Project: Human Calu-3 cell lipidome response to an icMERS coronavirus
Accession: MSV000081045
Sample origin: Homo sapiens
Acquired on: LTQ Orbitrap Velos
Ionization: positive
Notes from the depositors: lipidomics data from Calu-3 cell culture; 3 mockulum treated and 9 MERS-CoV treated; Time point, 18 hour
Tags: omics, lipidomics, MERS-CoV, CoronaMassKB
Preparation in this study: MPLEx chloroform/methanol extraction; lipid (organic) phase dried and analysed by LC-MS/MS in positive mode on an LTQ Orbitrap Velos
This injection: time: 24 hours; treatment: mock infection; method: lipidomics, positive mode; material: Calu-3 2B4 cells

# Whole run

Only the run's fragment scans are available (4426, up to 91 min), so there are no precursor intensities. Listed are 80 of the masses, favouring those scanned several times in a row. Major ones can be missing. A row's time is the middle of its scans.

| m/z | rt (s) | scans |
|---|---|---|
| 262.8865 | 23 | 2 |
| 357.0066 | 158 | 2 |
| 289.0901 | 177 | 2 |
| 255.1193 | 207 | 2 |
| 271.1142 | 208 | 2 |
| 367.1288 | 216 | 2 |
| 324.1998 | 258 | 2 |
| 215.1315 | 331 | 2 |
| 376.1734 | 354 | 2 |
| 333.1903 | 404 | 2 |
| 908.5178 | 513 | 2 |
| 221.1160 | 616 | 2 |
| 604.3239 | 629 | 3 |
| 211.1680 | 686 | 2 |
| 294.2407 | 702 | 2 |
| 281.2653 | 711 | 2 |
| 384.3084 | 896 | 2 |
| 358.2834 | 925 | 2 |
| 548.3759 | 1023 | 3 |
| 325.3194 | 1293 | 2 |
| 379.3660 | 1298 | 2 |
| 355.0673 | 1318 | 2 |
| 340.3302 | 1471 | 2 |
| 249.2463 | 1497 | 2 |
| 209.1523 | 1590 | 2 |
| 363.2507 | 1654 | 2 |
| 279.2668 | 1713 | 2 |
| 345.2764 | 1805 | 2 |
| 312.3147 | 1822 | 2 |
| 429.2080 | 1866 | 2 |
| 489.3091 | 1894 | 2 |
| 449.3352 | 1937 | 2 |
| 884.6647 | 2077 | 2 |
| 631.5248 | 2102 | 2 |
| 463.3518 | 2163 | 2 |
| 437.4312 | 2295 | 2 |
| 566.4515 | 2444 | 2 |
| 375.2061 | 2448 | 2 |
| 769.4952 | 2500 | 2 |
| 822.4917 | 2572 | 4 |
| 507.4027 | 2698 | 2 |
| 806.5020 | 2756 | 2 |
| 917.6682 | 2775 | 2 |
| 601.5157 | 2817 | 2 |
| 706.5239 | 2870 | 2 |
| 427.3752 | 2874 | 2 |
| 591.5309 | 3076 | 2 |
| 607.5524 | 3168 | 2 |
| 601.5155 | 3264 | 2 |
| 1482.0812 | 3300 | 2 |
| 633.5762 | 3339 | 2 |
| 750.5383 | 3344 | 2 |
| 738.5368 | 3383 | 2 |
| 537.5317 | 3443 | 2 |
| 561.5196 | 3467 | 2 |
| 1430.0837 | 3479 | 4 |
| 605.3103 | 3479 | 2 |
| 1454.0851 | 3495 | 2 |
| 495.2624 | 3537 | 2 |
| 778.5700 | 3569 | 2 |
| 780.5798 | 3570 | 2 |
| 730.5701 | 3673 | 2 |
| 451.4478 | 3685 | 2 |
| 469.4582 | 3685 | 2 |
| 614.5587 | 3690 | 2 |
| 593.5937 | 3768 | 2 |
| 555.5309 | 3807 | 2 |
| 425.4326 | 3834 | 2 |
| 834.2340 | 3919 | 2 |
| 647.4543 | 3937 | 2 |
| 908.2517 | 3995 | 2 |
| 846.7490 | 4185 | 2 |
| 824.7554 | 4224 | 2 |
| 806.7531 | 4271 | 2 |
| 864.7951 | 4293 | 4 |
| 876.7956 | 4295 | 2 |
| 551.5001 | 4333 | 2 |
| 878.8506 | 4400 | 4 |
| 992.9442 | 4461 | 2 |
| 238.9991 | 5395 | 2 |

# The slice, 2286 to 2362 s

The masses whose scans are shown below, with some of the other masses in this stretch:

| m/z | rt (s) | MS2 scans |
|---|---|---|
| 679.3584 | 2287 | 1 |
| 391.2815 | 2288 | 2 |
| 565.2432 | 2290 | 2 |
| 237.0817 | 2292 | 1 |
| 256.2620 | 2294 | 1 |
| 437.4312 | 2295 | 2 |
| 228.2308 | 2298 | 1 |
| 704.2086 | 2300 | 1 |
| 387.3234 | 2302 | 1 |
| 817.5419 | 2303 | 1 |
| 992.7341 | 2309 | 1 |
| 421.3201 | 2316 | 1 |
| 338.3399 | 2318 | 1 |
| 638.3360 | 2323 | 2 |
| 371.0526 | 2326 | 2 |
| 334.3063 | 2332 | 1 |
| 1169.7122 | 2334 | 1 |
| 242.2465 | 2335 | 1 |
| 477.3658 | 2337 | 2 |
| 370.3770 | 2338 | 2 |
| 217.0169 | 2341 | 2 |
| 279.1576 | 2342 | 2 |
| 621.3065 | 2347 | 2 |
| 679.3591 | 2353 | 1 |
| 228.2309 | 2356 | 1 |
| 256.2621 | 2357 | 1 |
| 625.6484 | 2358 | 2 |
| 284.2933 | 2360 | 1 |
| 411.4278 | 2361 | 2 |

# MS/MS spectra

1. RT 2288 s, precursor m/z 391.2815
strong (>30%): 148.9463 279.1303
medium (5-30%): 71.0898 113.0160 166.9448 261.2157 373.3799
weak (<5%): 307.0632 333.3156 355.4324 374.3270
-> Ion formula probably C24H39O4+. This scan alone may not settle the call. Much of the strong signal is not assigned to this ion.

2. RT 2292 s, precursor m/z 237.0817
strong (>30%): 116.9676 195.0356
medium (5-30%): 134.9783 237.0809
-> Reads as inorganic or metal-containing ion.

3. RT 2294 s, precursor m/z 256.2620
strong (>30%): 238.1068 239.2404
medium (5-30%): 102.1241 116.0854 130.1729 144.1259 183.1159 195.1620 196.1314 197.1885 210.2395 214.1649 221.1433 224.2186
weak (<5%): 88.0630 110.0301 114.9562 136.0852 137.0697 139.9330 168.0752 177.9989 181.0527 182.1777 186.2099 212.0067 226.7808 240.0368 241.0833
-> Ion formula probably C16H34NO+. Much of the strong signal is not assigned to this ion.

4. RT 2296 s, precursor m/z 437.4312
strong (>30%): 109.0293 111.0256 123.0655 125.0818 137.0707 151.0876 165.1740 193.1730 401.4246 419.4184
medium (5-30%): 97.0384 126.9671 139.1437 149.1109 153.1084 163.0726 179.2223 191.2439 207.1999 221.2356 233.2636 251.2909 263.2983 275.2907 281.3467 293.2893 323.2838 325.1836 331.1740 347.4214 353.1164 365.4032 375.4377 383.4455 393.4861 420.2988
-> Ion formula C29H57O2+; adduct and structure open. This scan alone may not settle the call. Much of the strong signal is not assigned to this ion.

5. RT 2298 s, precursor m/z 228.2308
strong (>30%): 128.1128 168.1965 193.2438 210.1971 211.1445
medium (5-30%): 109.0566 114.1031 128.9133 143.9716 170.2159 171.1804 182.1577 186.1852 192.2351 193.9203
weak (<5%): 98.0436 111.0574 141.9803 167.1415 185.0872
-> Ion formula probably C14H30NO+. Much of the strong signal is not assigned to this ion.

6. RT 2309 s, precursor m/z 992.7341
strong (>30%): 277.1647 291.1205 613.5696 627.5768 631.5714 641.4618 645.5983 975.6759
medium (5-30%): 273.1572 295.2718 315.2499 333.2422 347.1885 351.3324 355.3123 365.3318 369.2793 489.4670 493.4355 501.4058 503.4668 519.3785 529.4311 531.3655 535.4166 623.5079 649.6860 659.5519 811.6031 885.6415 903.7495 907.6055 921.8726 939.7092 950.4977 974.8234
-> Ion formula probably C57H102NO12+. This scan alone may not settle the call.
Peaks: m/z 939.7092 C54H99O12+; m/z 903.7495 C55H101NO8+•; m/z 649.6860 C44H89O2+; m/z 645.5983 C39H81O6+; m/z 641.4618 C36H65O9+; m/z 623.5079 C34H71O9+; m/z 503.4668 C30H63O5+; m/z 501.4058 C36H53O+; m/z 489.4670 C33H61O2+; m/z 369.2793 C25H37O2+; m/z 347.1885 C23H25NO2+•; m/z 333.2422 C21H33O3+; m/z 291.1205 C16H19O5+; m/z 277.1647 C13H25O6+

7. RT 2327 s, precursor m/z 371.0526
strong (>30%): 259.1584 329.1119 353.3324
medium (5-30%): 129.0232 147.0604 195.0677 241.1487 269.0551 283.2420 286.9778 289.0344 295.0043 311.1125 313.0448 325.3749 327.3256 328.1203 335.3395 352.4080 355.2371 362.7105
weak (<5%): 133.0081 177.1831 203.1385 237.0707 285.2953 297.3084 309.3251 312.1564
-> Reads as metal adduct ion. This scan alone may not settle the call.

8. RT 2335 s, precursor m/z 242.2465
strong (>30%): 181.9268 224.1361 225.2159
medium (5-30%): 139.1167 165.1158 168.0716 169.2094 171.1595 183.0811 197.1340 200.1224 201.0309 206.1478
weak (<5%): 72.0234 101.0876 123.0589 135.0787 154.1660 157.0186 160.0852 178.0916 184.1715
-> Ion formula probably C15H32NO+. Much of the strong signal is not assigned to this ion.

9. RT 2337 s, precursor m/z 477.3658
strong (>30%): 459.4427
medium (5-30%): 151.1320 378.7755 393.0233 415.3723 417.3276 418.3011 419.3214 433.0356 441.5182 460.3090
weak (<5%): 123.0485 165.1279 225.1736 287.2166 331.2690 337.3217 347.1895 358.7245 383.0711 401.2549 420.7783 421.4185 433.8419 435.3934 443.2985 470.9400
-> Ion formula probably C28H49N2O4+. This scan alone may not settle the call.

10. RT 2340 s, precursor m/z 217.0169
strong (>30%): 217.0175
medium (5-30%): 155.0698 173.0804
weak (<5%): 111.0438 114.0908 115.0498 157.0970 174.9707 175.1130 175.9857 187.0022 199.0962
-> Fragments with one fitting formula: 111.0438 C6H7O2+.

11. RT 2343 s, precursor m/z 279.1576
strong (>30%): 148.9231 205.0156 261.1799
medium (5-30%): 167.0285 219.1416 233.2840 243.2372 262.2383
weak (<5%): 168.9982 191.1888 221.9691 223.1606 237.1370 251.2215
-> Ion formula C16H23O4+; adduct and structure open. This scan alone may not settle the call. Much of the strong signal is not assigned to this ion.

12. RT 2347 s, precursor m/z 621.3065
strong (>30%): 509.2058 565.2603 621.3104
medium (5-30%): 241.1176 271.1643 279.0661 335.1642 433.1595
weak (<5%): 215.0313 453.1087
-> Ion formula C33H51O7P2+; adduct and structure open. This scan alone may not settle the call.

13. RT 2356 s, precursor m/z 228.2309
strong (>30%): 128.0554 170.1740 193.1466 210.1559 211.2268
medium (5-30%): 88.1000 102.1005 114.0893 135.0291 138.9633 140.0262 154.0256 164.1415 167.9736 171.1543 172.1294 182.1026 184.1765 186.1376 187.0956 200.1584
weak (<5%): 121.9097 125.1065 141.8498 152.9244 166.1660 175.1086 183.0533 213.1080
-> Ion formula probably C14H30NO+. This scan alone may not settle the call. Much of the strong signal is not assigned to this ion.

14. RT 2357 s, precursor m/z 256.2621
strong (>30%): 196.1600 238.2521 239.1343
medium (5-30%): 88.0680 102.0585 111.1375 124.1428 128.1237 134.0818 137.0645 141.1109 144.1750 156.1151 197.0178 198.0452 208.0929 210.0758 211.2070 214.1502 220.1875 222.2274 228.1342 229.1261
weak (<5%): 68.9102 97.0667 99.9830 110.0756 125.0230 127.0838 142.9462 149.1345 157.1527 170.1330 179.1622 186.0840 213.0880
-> Ion formula probably C16H34NO+. Much of the strong signal is not assigned to this ion.

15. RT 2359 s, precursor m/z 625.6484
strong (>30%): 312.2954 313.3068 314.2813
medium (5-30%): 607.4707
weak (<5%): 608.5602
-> Ion formula probably C40H83N2O2+. What was isolated is the M+2 isotope of that ion.

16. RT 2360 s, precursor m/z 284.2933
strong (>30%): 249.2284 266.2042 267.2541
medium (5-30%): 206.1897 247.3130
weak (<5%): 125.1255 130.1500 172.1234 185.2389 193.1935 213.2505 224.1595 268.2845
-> Ion formula probably C18H38NO+.

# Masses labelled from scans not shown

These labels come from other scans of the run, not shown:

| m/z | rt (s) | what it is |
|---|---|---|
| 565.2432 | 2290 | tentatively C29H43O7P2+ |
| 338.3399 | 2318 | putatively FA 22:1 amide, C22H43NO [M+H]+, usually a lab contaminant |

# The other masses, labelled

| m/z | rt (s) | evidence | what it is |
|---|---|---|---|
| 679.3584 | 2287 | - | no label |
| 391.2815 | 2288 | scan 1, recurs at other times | tentatively C24H39O4+ (the spectrum may be mixed) (perhaps background, or a peak's tail) |
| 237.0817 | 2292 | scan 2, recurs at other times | probably an inorganic or metal-containing ion (perhaps background, or a peak's tail) |
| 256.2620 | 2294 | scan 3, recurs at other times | tentatively C16H34NO+ (the spectrum may be mixed) (perhaps background, or a peak's tail) |
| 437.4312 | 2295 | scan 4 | probably C29H57O2+ (the spectrum may be mixed) |
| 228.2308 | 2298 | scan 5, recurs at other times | tentatively C14H30NO+ (the spectrum may be mixed) (perhaps background, or a peak's tail) |
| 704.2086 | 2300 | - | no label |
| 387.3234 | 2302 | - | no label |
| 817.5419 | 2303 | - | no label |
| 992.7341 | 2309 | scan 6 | tentatively C57H102NO12+ |
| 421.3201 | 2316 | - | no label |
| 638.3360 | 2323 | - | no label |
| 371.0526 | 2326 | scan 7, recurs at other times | probably a metal adduct ion (perhaps background, or a peak's tail) |
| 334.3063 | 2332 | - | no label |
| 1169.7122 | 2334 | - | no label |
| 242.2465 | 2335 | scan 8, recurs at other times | tentatively C15H32NO+ (the spectrum may be mixed) (perhaps background, or a peak's tail) |
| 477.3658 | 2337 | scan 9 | tentatively C28H49N2O4+ |
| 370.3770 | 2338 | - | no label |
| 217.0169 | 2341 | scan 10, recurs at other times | no label (perhaps background, or a peak's tail) |
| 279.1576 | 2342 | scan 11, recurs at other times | probably C16H23O4+ (the spectrum may be mixed) (perhaps background, or a peak's tail) |
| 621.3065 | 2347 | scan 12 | probably C33H51O7P2+ |
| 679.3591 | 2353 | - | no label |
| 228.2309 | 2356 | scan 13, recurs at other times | tentatively C14H30NO+ (the spectrum may be mixed) (perhaps background, or a peak's tail) |
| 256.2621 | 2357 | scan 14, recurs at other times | tentatively C16H34NO+ (the spectrum may be mixed) (perhaps background, or a peak's tail) |
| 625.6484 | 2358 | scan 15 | perhaps an isotope peak of C40H83N2O2+ |
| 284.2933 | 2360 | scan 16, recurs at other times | tentatively C18H38NO+ (perhaps background, or a peak's tail) |
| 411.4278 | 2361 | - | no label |